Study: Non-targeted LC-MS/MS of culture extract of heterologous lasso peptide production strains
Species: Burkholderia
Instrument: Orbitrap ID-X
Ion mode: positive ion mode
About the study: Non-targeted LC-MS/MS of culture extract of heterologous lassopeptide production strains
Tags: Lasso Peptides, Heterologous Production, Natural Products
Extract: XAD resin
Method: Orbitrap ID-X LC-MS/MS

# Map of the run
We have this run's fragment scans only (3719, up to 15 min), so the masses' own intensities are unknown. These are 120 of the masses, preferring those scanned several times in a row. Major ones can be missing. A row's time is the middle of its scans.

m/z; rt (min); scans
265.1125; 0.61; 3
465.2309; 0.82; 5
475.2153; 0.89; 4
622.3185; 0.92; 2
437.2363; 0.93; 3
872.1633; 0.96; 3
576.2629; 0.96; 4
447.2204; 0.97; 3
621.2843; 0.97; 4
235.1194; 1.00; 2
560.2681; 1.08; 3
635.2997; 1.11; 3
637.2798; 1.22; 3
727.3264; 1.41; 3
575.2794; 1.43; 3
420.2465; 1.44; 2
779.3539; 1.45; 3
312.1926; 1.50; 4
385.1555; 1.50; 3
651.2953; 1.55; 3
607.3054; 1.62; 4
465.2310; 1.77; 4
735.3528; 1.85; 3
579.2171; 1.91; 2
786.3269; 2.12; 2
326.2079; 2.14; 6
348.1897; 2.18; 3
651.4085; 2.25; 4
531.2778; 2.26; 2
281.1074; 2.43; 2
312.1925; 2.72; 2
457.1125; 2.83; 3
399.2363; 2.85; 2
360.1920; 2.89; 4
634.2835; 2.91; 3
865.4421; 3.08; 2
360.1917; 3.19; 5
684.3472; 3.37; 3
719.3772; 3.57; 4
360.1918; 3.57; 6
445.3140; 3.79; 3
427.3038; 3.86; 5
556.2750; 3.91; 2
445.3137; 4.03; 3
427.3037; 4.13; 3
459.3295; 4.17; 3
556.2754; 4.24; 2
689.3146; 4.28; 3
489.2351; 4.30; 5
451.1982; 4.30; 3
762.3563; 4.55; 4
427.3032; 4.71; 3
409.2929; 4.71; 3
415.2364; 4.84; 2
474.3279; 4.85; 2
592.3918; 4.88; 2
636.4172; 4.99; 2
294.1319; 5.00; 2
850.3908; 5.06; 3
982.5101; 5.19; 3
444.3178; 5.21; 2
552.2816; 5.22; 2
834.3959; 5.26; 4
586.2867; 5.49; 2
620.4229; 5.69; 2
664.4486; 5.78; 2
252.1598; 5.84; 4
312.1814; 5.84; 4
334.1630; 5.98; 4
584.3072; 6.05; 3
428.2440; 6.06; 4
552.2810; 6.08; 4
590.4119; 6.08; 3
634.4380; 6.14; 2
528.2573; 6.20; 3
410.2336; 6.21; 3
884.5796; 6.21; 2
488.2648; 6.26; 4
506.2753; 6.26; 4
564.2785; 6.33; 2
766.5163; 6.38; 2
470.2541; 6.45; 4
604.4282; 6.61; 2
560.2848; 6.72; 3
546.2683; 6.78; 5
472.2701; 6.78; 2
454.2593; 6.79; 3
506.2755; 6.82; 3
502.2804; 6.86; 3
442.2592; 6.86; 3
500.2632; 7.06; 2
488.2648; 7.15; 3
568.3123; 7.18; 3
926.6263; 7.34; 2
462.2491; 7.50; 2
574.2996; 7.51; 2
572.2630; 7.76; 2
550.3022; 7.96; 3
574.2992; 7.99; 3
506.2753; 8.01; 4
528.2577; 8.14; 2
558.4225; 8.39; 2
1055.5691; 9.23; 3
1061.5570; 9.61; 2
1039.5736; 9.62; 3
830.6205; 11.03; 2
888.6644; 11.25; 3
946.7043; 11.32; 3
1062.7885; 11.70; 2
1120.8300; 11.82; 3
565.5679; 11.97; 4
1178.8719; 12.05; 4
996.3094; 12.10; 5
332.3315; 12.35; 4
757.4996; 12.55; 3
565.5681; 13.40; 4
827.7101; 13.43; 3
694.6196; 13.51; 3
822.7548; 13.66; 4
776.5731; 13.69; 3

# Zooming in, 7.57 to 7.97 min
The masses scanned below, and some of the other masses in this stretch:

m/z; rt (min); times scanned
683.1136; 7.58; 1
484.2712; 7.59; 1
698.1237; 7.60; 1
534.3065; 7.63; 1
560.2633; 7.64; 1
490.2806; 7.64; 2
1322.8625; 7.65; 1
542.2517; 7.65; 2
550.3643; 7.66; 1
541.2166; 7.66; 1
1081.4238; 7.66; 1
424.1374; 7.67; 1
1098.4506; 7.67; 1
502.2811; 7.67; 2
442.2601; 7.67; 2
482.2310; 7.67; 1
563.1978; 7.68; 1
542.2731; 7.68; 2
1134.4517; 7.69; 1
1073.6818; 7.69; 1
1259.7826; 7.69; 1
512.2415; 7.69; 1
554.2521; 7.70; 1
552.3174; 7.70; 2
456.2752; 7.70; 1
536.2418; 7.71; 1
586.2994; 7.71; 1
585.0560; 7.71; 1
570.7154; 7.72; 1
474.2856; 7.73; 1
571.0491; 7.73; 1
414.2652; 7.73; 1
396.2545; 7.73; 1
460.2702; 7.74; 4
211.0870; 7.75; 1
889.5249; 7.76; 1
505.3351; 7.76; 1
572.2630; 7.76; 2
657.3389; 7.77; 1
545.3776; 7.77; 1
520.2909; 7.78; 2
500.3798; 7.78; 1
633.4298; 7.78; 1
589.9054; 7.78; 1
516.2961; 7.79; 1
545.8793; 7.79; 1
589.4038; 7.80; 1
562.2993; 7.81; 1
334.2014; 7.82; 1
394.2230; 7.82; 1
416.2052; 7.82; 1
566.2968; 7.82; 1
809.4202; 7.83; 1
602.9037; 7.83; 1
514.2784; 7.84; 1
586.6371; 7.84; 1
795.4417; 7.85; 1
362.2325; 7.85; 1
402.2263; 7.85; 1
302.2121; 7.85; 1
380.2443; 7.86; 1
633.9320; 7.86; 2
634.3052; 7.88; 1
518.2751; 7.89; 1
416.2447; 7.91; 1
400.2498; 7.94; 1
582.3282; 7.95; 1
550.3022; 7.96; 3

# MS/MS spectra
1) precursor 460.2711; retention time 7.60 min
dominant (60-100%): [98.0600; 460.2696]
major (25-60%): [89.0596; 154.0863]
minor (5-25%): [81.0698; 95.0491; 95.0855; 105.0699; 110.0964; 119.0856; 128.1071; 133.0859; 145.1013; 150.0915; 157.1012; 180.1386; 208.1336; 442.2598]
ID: The ion is C26H38NO6+.
Annotated peaks: 460.2696: C26H38NO6+ (precursor) | 442.2598: C26H36NO5+ (H2O lost) | 208.1336: C12H18NO2+ | 180.1386: C11H18NO+ | 157.1012: C12H13+ | 154.0863: C8H12NO2+ | 150.0915: C9H12NO+ | 145.1013: C11H13+ | 128.1071: C7H14NO+ | 119.0856: C9H11+ | 110.0964: C7H12N+ | 105.0699: C8H9+ | 98.0600: C5H8NO+ | 95.0855: C7H11+ | 95.0491: C6H7O+ | 81.0698: C6H9+

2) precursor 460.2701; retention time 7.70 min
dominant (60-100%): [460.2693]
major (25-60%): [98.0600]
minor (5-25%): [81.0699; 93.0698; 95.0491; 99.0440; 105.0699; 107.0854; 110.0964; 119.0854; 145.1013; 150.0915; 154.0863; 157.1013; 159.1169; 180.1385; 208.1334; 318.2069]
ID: The ion is C26H38NO6+.
Annotated peaks: 460.2693: C26H38NO6+ (precursor) | 318.2069: C19H28NO3+ | 208.1334: C12H18NO2+ | 180.1385: C11H18NO+ | 159.1169: C12H15+ | 157.1013: C12H13+ | 154.0863: C8H12NO2+ | 150.0915: C9H12NO+ | 145.1013: C11H13+ | 119.0854: C9H11+ | 110.0964: C7H12N+ | 107.0854: C8H11+ | 105.0699: C8H9+ | 99.0440: C5H7O2+ | 98.0600: C5H8NO+ | 95.0491: C6H7O+ | 93.0698: C7H9+ | 81.0699: C6H9+

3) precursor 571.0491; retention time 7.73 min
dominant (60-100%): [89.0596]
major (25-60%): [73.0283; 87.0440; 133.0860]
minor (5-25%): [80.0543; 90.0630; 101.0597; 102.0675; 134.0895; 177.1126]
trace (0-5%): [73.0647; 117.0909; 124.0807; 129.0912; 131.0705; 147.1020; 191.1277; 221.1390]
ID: By mass alone: 101.0597 C5H9O2+, 89.0596 C4H9O2+, 87.0440 C4H7O2+, 73.0283 C3H5O2+. Tentative formulas, best first: C23H20ClO15+, score 0.15; C15H25O19P2+, score 0.13.

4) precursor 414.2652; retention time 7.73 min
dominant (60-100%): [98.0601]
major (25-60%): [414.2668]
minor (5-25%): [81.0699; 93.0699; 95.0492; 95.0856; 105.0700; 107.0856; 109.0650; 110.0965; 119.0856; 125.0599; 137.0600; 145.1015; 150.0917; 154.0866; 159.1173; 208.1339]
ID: The ion is C25H36NO4+.
Annotated peaks: 414.2668: C25H36NO4+ (precursor) | 208.1339: C12H18NO2+ | 159.1173: C12H15+ | 154.0866: C8H12NO2+ | 150.0917: C9H12NO+ | 145.1015: C11H13+ | 137.0600: C8H9O2+ | 125.0599: C7H9O2+ | 119.0856: C9H11+ | 110.0965: C7H12N+ | 109.0650: C7H9O+ | 107.0856: C8H11+ | 105.0700: C8H9+ | 98.0601: C5H8NO+ | 95.0856: C7H11+ | 95.0492: C6H7O+ | 93.0699: C7H9+ | 81.0699: C6H9+

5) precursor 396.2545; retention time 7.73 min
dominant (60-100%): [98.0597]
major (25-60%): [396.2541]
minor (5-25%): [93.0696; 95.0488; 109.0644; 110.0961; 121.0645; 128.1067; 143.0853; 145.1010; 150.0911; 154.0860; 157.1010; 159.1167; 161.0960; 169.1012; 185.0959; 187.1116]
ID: Ion formula probably C25H34NO3+. Possibly formed in the source.
Annotated peaks: 396.2541: C25H34NO3+ (precursor) | 187.1116: C13H15O+ | 185.0959: C13H13O+ | 169.1012: C13H13+ | 161.0960: C11H13O+ | 159.1167: C12H15+ | 157.1010: C12H13+ | 154.0860: C8H12NO2+ | 150.0911: C9H12NO+ | 145.1010: C11H13+ | 143.0853: C11H11+ | 128.1067: C7H14NO+ | 121.0645: C8H9O+ | 110.0961: C7H12N+ | 109.0644: C7H9O+ | 98.0597: C5H8NO+ | 95.0488: C6H7O+ | 93.0696: C7H9+

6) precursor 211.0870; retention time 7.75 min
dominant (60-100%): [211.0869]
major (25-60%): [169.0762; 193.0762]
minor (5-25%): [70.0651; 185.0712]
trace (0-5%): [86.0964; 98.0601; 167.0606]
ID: Level 2: 1-acetyl beta carboline | C13H10N2O | [M+H]+ | CC(=O)c1nccc2c1[nH]c1ccccc12.
Annotated peaks: 211.0869: C13H11N2O+ (precursor) | 193.0762: C13H9N2+ (H2O lost) | 185.0712: C11H9N2O+ (C2H2 lost) | 169.0762: C11H9N2+ (C2H2O lost) | 167.0606: C11H7N2+ (C2H4O lost)

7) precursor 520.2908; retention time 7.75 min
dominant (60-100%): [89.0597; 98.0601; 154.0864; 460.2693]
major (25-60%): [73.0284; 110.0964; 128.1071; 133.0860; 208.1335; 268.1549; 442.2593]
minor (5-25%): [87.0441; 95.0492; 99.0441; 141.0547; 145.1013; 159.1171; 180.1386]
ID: Tentatively Spliceostatin D, C=C1CC(CC(=O)O)OC(C=CC(C)=CCC2OC(C)C(NC(=O)C=CC(C)OC(C)=O)CC2C)C1O or a related isomer (C28H41NO8, [M+H]+).
Annotated peaks: 460.2693: C26H38NO6+ (C2H4O2 lost) | 442.2593: C26H36NO5+ (C2H6O3 lost) | 268.1549: C14H22NO4+ | 208.1335: C12H18NO2+ | 180.1386: C11H18NO+ | 159.1171: C12H15+ | 154.0864: C8H12NO2+ | 145.1013: C11H13+ | 141.0547: C7H9O3+ | 128.1071: C7H14NO+ | 110.0964: C7H12N+ | 99.0441: C5H7O2+ | 98.0601: C5H8NO+ | 95.0492: C6H7O+ | 87.0441: C4H7O2+ | 73.0284: C3H5O2+

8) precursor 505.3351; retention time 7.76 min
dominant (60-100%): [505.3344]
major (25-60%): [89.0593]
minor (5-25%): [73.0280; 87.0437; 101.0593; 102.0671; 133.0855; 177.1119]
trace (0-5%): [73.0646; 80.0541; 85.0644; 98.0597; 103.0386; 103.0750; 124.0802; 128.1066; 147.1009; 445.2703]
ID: Likely PPG (8), CC(O)COC(C)COC(C)COC(C)COC(C)COC(C)COC(C)COC(C)CO (C24H50O9, [M+Na]+). This ion alone may not settle the call.
Annotated peaks: 505.3344: C24H50NaO9+ (precursor) | 177.1119: C8H17O4+ | 147.1009: C7H15O3+ (piece *COC(C)COC(C)CO) | 103.0750: C5H11O2+ (piece *C(C)OCC(C)O) | 103.0386: C4H7O3+ | 101.0593: C5H9O2+ | 89.0593: C4H9O2+ (piece *COC(C)CO) | 87.0437: C4H7O2+ | 85.0644: C5H9O+ | 73.0646: C4H9O+ | 73.0280: C3H5O2+

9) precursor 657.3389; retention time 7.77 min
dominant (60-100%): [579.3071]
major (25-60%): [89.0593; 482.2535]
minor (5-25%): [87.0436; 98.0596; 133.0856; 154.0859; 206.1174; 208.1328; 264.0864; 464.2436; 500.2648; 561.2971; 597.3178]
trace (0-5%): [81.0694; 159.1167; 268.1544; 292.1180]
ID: Ion formula probably C35H49N2O10+.
Annotated peaks: 597.3178: C33H45N2O8+ (C2H4O2 lost) | 579.3071: C33H43N2O7+ (C2H6O3 lost) | 561.2971: C33H41N2O6+ | 500.2648: C28H38NO7+ | 482.2535: C28H36NO6+ | 464.2436: C28H34NO5+ | 292.1180: C15H18NO5+ | 268.1544: C14H22NO4+ | 264.0864: C13H14NO5+ | 208.1328: C12H18NO2+ | 206.1174: C12H16NO2+ | 159.1167: C12H15+ | 154.0859: C8H12NO2+ | 98.0596: C5H8NO+ | 87.0436: C4H7O2+ | 81.0694: C6H9+

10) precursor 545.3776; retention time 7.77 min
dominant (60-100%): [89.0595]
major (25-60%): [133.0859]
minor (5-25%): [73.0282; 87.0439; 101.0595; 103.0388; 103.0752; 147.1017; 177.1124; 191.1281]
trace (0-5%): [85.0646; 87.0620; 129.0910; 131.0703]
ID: By mass alone: 147.1017 C7H15O3+, 103.0752 C5H11O2+, 103.0388 C4H7O3+, 101.0595 C5H9O2+, 89.0595 C4H9O2+, 87.0439 C4H7O2+, 73.0282 C3H5O2+.

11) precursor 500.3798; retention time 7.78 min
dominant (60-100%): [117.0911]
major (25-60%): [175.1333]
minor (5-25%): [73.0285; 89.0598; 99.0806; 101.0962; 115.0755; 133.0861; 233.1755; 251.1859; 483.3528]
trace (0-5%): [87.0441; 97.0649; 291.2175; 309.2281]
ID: Comes out with scan 8, and the two masses fit one molecule, C24H50O9, as [M+Na]+ there and [M+NH4]+ here. Likely PPG (8), CC(O)COC(C)COC(C)COC(C)COC(C)COC(C)COC(C)COC(C)CO (C24H50O9, [M+NH4]+).
Annotated peaks: 483.3528: C24H51O9+ (NH3 lost) | 309.2281: C15H33O6+ | 251.1859: C12H27O5+ | 233.1755: C12H25O4+ | 175.1333: C9H19O3+ | 117.0911: C6H13O2+ | 115.0755: C6H11O2+ | 101.0962: C6H13O+ | 99.0806: C6H11O+ | 97.0649: C6H9O+ | 89.0598: C4H9O2+ (piece *COC(C)CO) | 87.0441: C4H7O2+ | 73.0285: C3H5O2+
Candidates for C24H50O9 [M+NH4]+, with the chance of each: PPG (8), CC(O)COC(C)COC(C)COC(C)COC(C)COC(C)COC(C)COC(C)CO: 76% | OCCCOCCCOCCCOCCCOCCCOCCCOCCCOCCCO: 5% | CC(O)COC(C)COC(C)COC(C)COCC(C)OCC(C)OCC(C)OCC(C)O: 4% | something else: 15%

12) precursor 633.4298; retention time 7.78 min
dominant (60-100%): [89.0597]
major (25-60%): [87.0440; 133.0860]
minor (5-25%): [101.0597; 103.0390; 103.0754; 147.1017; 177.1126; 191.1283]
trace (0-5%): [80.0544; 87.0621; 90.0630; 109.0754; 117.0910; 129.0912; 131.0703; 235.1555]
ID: By mass alone: 147.1017 C7H15O3+, 103.0754 C5H11O2+, 103.0390 C4H7O3+, 101.0597 C5H9O2+, 89.0597 C4H9O2+, 87.0440 C4H7O2+.

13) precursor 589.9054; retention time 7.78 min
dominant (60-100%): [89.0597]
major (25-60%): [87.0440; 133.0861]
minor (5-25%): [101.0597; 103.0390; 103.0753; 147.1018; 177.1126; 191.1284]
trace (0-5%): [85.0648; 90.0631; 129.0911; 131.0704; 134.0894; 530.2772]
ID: By mass alone: 147.1018 C7H15O3+, 103.0753 C5H11O2+, 103.0390 C4H7O3+, 101.0597 C5H9O2+, 89.0597 C4H9O2+, 87.0440 C4H7O2+.

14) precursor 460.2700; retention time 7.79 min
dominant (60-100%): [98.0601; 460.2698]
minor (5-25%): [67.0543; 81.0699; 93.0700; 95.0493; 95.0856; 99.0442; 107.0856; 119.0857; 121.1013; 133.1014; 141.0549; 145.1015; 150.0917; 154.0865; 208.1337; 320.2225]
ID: The ion is C26H38NO6+.
Annotated peaks: 460.2698: C26H38NO6+ (precursor) | 320.2225: C19H30NO3+ | 208.1337: C12H18NO2+ | 154.0865: C8H12NO2+ | 150.0917: C9H12NO+ | 145.1015: C11H13+ | 141.0549: C7H9O3+ | 121.1013: C9H13+ | 119.0857: C9H11+ | 107.0856: C8H11+ | 99.0442: C5H7O2+ | 98.0601: C5H8NO+ | 95.0856: C7H11+ | 95.0493: C6H7O+ | 93.0700: C7H9+ | 81.0699: C6H9+ | 67.0543: C5H7+

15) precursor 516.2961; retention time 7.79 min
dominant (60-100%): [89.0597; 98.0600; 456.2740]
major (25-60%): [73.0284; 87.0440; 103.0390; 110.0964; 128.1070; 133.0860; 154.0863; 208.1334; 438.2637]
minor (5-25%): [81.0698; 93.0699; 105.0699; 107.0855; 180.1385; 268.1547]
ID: Tentatively CC(=O)CC1CC2(CO2)C(O)C(C=CC(C)=CCC2OC(C)C(NC(=O)C=CC(C)OC(C)=O)CC2C)O1 or a related isomer (C29H43NO8, [M+H-H2O]+).
Annotated peaks: 456.2740: C27H38NO5+ (C2H4O2 lost) | 438.2637: C27H36NO4+ (C2H6O3 lost) | 268.1547: C14H22NO4+ | 208.1334: C12H18NO2+ | 180.1385: C11H18NO+ | 154.0863: C8H12NO2+ | 128.1070: C7H14NO+ | 110.0964: C7H12N+ | 107.0855: C8H11+ | 105.0699: C8H9+ | 103.0390: C4H7O3+ | 98.0600: C5H8NO+ | 93.0699: C7H9+ | 87.0440: C4H7O2+ | 81.0698: C6H9+ | 73.0284: C3H5O2+

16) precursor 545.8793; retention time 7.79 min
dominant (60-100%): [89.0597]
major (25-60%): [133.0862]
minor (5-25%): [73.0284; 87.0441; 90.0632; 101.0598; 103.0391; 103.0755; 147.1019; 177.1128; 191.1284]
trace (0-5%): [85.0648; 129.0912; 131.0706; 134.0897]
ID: By mass alone: 147.1019 C7H15O3+, 103.0755 C5H11O2+, 103.0391 C4H7O3+, 101.0598 C5H9O2+, 89.0597 C4H9O2+, 87.0441 C4H7O2+, 73.0284 C3H5O2+.

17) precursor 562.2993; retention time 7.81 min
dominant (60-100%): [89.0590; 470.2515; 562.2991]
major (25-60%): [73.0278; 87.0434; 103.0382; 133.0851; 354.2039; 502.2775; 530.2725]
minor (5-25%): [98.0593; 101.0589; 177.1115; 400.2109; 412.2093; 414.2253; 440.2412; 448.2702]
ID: Likely formula C28H45NO9 ([M+Na]+, ion C28H45NNaO9+). A better scan would help confirm this.
Annotated peaks: 562.2991: C28H45NNaO9+ (precursor) | 530.2725: C27H41NNaO8+ (CH4O lost) | 502.2775: C26H41NNaO7+ (C2H4O2 lost) | 470.2515: C25H37NNaO6+ (C3H8O3 lost) | 448.2702: C25H38NO6+ | 440.2412: C24H35NNaO5+ | 414.2253: C22H33NNaO5+ | 412.2093: C22H31NNaO5+ | 400.2109: C21H31NNaO5+ | 354.2039: C20H29NNaO3+ | 177.1115: C8H17O4+ | 103.0382: C4H7O3+ | 101.0589: C5H9O2+ | 98.0593: C5H8NO+ | 89.0590: C4H9O2+ | 87.0434: C4H7O2+ | 73.0278: C3H5O2+
Candidates for C28H45NO9 [M+Na]+, with the chance of each: COC1(C)CC(O)(CO)C(O)C(C=CC(C)=CCC2OC(C)C(NC(=O)C=CC(C)OC(C)=O)CC2C)O1 (in silico): 15% | CCC(=O)OC(C)C=CC(=O)NC1CC(C)C(CC=C(C)C=CC2OC(C)(O)CC(O)(CO)C2O)OC1C (in silico): 4% | CC(=O)OCC1(O)C(O)C(C=CC(C)=CCC2OC(C)C(NC(=O)C=CC(C)C)CC2C)OC(C)(O)C1O: 3% | something else: 78%

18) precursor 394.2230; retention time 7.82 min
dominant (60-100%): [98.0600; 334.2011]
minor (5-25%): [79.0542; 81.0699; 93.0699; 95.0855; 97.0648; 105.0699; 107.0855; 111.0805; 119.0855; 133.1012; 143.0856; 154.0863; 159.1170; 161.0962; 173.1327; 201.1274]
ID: Likely Spliceostatin G, CC(=O)OC(C)C=CC(=O)NC1CC(C)C(CC=C(C)C=CC(=O)O)OC1C (C21H31NO6, [M+H]+).
Annotated peaks: 334.2011: C19H28NO4+ (piece *C(C)C=CC(=O)NC1CC(C)C(CC=C(C)C=CC(=O)O)OC1C) | 201.1274: C14H17O+ | 173.1327: C13H17+ | 161.0962: C11H13O+ | 159.1170: C12H15+ | 154.0863: C8H12NO2+ | 143.0856: C11H11+ | 119.0855: C9H11+ | 111.0805: C7H11O+ | 107.0855: C8H11+ | 105.0699: C8H9+ | 98.0600: C5H8NO+ | 97.0648: C6H9O+ | 95.0855: C7H11+ | 93.0699: C7H9+ | 81.0699: C6H9+ | 79.0542: C6H7+
Candidates for C21H31NO6 [M+H]+, with the chance of each: Spliceostatin G, CC(=O)OC(C)C=CC(=O)NC1CC(C)C(CC=C(C)C=CC(=O)O)OC1C: 72% | something else: 28%

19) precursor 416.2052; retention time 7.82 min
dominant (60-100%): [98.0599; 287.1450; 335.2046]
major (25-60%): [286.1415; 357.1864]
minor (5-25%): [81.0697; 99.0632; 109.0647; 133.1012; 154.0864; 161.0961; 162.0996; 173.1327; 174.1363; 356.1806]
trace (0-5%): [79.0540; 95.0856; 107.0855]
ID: Appears at about the same time as scan 18, and together they fit one molecule, C21H31NO6, as [M+H]+ there and [M+Na]+ here. The ion is then C21H31NNaO6+.

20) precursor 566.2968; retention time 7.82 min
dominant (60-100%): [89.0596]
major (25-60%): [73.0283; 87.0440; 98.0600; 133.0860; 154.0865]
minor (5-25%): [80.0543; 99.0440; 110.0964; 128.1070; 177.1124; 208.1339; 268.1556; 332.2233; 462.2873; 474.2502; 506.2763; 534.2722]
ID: Ion formula probably C29H44NO10+.
Annotated peaks: 534.2722: C28H40NO9+ (CH4O lost) | 506.2763: C27H40NO8+ (C2H4O2 lost) | 474.2502: C26H36NO7+ (C3H8O3 lost) | 462.2873: C26H40NO6+ | 332.2233: C20H30NO3+ | 268.1556: C14H22NO4+ | 208.1339: C12H18NO2+ | 177.1124: C8H17O4+ | 154.0865: C8H12NO2+ | 128.1070: C7H14NO+ | 110.0964: C7H12N+ | 99.0440: C5H7O2+ | 98.0600: C5H8NO+ | 89.0596: C4H9O2+ | 87.0440: C4H7O2+ | 73.0283: C3H5O2+

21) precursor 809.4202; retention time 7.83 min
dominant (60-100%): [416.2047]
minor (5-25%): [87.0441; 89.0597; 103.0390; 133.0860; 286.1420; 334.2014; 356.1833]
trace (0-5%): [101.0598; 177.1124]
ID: Appears at about the same time as scan 18, and together they fit one molecule, C21H31NO6, as [M+H]+ there and [2M+Na]+ here. [2M+Na]+ of C21H31NO6; best candidate, uncertain: Spliceostatin G, CC(=O)OC(C)C=CC(=O)NC1CC(C)C(CC=C(C)C=CC(=O)O)OC1C. This ion alone may not settle the call.
Annotated peaks: 416.2047: C21H31NNaO6+ | 356.1833: C19H27NNaO4+ | 334.2014: C19H28NO4+ | 286.1420: C15H21NNaO3+ | 103.0390: C4H7O3+ | 87.0441: C4H7O2+

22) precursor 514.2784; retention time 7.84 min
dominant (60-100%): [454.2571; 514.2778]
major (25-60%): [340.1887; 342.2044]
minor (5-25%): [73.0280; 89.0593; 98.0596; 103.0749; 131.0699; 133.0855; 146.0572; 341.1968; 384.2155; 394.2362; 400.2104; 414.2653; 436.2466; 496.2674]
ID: Likely formula C27H41NO7 ([M+Na]+, ion C27H41NNaO7+).
Annotated peaks: 514.2778: C27H41NNaO7+ (precursor) | 496.2674: C27H39NNaO6+ (H2O lost) | 454.2571: C25H37NNaO5+ (C2H4O2 lost) | 414.2653: C25H36NO4+ | 384.2155: C21H31NNaO4+ | 342.2044: C19H29NNaO3+ | 341.1968: C18H29O6+ | 340.1887: C19H27NNaO3+ | 146.0572: C7H9NNaO+ | 131.0699: C6H11O3+ | 103.0749: C5H11O2+ | 98.0596: C5H8NO+ | 73.0280: C3H5O2+
Candidates for C27H41NO7 [M+Na]+, with the chance of each: CC(=O)OC(C)C=CC(=O)NC1CC(C)C(CC=C(C)C=CC2CC3(CO3)CC(C)(O)O2)OC1C: 34% | CC(=O)OC(C)C=CC(=O)NC1CC(C)C(CC=C(C)C=CC2OC(C)CC3(CO3)C2O)OC1C: 13% | CC(=O)OCC=CC(=O)NC1CC(C)C(CC=C(C)C=CC2OC(C)(C)CC3(CO3)C2O)OC1C: 6% | CC(=O)OC(C)C=CC(=O)NC1CC(C)C(CC=C(C)C=CC2OCCC3(OC3C)C2O)OC1C: 5% | CC(=O)OC(C)C=CC(=O)NC1CCC(CC=C(C)C=CC2OC(C)(C)CC3(CO3)C2O)OC1C: 5% | something else: 37%

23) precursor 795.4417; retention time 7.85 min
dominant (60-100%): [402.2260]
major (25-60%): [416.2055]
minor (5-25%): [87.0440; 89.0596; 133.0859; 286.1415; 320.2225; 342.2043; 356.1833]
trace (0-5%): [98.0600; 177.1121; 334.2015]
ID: By mass alone: 89.0596 C4H9O2+, 87.0440 C4H7O2+.

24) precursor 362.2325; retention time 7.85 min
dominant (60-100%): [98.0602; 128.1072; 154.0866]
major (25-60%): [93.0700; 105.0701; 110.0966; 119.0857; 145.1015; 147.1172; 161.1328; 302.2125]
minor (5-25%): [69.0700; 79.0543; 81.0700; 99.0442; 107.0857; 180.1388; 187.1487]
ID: The ion is C21H32NO4+.
Annotated peaks: 302.2125: C19H28NO2+ (C2H4O2 lost) | 187.1487: C14H19+ | 180.1388: C11H18NO+ | 161.1328: C12H17+ | 154.0866: C8H12NO2+ | 147.1172: C11H15+ | 145.1015: C11H13+ | 128.1072: C7H14NO+ | 119.0857: C9H11+ | 110.0966: C7H12N+ | 107.0857: C8H11+ | 105.0701: C8H9+ | 99.0442: C5H7O2+ | 98.0602: C5H8NO+ | 93.0700: C7H9+ | 81.0700: C6H9+ | 79.0543: C6H7+ | 69.0700: C5H9+

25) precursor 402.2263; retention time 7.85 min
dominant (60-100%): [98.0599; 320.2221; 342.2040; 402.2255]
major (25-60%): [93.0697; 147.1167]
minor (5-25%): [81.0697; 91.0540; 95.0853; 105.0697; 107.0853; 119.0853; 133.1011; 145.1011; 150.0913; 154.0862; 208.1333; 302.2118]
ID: Likely formula C21H33NO5 ([M+Na]+, ion C21H33NNaO5+). This ion alone may not settle the call.
Annotated peaks: 402.2255: C21H33NNaO5+ (precursor) | 342.2040: C19H29NNaO3+ (C2H4O2 lost) | 320.2221: C19H30NO3+ (C2H3NaO2 lost) | 302.2118: C19H28NO2+ | 208.1333: C12H18NO2+ | 154.0862: C8H12NO2+ | 150.0913: C9H12NO+ | 147.1167: C11H15+ | 145.1011: C11H13+ | 119.0853: C9H11+ | 107.0853: C8H11+ | 105.0697: C8H9+ | 98.0599: C5H8NO+ | 95.0853: C7H11+ | 93.0697: C7H9+ | 91.0540: C7H7+ | 81.0697: C6H9+

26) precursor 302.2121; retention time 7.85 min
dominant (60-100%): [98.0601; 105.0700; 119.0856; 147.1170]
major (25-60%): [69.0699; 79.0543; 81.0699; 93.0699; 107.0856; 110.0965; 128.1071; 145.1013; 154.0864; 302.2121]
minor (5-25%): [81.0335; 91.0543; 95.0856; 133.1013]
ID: The ion is C19H28NO2+.
Annotated peaks: 302.2121: C19H28NO2+ (precursor) | 154.0864: C8H12NO2+ | 147.1170: C11H15+ | 145.1013: C11H13+ | 128.1071: C7H14NO+ | 119.0856: C9H11+ | 110.0965: C7H12N+ | 107.0856: C8H11+ | 105.0700: C8H9+ | 98.0601: C5H8NO+ | 95.0856: C7H11+ | 93.0699: C7H9+ | 91.0543: C7H7+ | 81.0699: C6H9+ | 81.0335: C5H5O+ | 79.0543: C6H7+ | 69.0699: C5H9+

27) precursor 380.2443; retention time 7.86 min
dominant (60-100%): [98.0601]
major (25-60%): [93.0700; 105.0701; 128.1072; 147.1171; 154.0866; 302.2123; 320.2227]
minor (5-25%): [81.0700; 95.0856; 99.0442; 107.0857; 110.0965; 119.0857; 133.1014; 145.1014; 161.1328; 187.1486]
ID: Elutes with scan 25, and the two masses fit one molecule, C21H33NO5, as [M+Na]+ there and [M+H]+ here. The ion is then C21H34NO5+.
Annotated peaks: 320.2227: C19H30NO3+ (C2H4O2 lost) | 302.2123: C19H28NO2+ (C2H6O3 lost) | 187.1486: C14H19+ | 161.1328: C12H17+ | 154.0866: C8H12NO2+ | 147.1171: C11H15+ | 145.1014: C11H13+ | 128.1072: C7H14NO+ | 119.0857: C9H11+ | 110.0965: C7H12N+ | 107.0857: C8H11+ | 105.0701: C8H9+ | 99.0442: C5H7O2+ | 98.0601: C5H8NO+ | 95.0856: C7H11+ | 93.0700: C7H9+ | 81.0700: C6H9+

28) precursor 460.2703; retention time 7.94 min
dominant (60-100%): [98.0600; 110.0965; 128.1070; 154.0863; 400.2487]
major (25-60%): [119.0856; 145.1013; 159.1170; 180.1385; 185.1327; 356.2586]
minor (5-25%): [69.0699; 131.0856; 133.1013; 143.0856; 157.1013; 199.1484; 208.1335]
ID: The ion is C26H38NO6+. Possibly formed in the source.
Annotated peaks: 400.2487: C24H34NO4+ (C2H4O2 lost) | 356.2586: C23H34NO2+ | 208.1335: C12H18NO2+ | 199.1484: C15H19+ | 185.1327: C14H17+ | 180.1385: C11H18NO+ | 159.1170: C12H15+ | 157.1013: C12H13+ | 154.0863: C8H12NO2+ | 145.1013: C11H13+ | 143.0856: C11H11+ | 131.0856: C10H11+ | 128.1070: C7H14NO+ | 119.0856: C9H11+ | 110.0965: C7H12N+ | 98.0600: C5H8NO+ | 69.0699: C5H9+

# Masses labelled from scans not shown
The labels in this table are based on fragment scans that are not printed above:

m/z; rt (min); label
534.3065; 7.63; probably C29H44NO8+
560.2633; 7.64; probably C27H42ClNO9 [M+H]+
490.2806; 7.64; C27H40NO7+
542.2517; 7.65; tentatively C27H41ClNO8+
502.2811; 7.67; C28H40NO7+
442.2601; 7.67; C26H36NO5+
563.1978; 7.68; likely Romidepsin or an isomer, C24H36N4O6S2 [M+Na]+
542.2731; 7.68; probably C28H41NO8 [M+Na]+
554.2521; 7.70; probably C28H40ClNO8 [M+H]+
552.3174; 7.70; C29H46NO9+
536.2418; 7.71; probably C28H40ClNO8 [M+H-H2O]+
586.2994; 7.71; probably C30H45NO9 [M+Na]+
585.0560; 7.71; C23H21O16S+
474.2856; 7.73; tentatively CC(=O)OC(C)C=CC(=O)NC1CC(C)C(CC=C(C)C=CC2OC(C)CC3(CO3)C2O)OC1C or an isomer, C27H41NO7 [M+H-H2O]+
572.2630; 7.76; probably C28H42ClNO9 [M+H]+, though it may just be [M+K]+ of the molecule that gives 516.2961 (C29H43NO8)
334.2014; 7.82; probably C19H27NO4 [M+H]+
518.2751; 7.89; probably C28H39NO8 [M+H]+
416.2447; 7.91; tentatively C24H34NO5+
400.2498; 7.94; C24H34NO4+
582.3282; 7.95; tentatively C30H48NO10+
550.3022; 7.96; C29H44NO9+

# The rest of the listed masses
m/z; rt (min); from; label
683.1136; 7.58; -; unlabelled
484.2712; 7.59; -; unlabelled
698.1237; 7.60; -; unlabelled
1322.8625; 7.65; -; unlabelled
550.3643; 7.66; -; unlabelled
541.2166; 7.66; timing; probably [M+H]+ of the molecule that gives 563.1978 (likely Romidepsin or an isomer)
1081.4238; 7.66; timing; probably [2M+H]+ of the molecule that gives 563.1978 (likely Romidepsin or an isomer)
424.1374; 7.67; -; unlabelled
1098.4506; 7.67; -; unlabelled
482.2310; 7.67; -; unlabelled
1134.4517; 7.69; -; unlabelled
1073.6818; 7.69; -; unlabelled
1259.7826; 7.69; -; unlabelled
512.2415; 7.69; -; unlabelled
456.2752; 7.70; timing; probably [M+H-2H2O]+ of the molecule that gives 474.2856 (C27H41NO7)
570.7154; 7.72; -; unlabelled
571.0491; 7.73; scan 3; unlabelled
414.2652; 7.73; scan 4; C25H36NO4+
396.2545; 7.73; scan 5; tentatively C25H34NO3+
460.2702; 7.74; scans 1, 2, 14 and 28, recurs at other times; C26H38NO6+ (perhaps background, or a peak's tail)
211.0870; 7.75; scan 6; putatively 1-acetyl beta carboline, C13H10N2O [M+H]+
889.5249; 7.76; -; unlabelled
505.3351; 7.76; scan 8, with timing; probably [M+Na]+ of the molecule that gives 500.3798 (likely PPG (8)), usually a lab contaminant
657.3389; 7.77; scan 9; tentatively C35H49N2O10+
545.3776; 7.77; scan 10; unlabelled
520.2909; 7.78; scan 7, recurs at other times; tentatively Spliceostatin D or an isomer, C28H41NO8 [M+H]+ (perhaps background, or a peak's tail)
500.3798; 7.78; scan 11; likely PPG (8), C24H50O9 [M+NH4]+, usually a lab contaminant
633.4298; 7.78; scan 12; unlabelled
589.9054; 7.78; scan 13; unlabelled
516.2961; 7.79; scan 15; tentatively CC(=O)CC1CC2(CO2)C(O)C(C=CC(C)=CCC2OC(C)C(NC(=O)C=CC(C)OC(C)=O)CC2C)O1 or an isomer, C29H43NO8 [M+H-H2O]+
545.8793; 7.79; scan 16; unlabelled
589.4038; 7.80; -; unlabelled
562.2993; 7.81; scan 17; probably C28H45NO9 [M+Na]+
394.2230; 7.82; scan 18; likely Spliceostatin G, C21H31NO6 [M+H]+
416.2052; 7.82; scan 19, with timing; probably [M+Na]+ of the molecule that gives 394.2230 (likely Spliceostatin G)
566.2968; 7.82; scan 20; tentatively C29H44NO10+
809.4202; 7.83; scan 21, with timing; probably [2M+Na]+ of the molecule that gives 394.2230 (likely Spliceostatin G)
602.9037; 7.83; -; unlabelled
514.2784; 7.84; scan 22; probably C27H41NO7 [M+Na]+
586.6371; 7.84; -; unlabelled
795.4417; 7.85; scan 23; unlabelled
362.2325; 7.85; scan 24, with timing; probably [M+H-H2O]+ of the molecule that gives 402.2263 (C21H33NO5)
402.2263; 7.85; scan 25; probably C21H33NO5 [M+Na]+
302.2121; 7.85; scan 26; C19H28NO2+
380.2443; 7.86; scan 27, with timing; probably [M+H]+ of the molecule that gives 402.2263 (C21H33NO5)
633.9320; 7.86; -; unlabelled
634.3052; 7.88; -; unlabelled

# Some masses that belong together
- At 7.68 min, 3 masses probably come from one molecule, likely Romidepsin or an isomer (C24H36N4O6S2): 563.1978 [M+Na]+, 541.2166 [M+H]+ and 1081.4238 [2M+H]+.
- At 7.73 min, 2 masses probably come from one molecule, tentatively CC(=O)OC(C)C=CC(=O)NC1CC(C)C(CC=C(C)C=CC2OC(C)CC3(CO3)C2O)OC1C or an isomer (C27H41NO7): 474.2856 [M+H-H2O]+ and 456.2752 [M+H-2H2O]+.
- At 7.78 min, 2 masses probably come from one molecule, likely PPG (8) (C24H50O9), usually a lab contaminant: 500.3798 [M+NH4]+ and 505.3351 [M+Na]+.
- At 7.82 min, 3 masses probably come from one molecule, likely Spliceostatin G (C21H31NO6): 394.2230 [M+H]+, 416.2052 [M+Na]+ and 809.4202 [2M+Na]+.
- At 7.85 min, 3 masses probably come from one molecule, C21H33NO5: 402.2263 [M+Na]+, 380.2443 [M+H]+ and 362.2325 [M+H-H2O]+.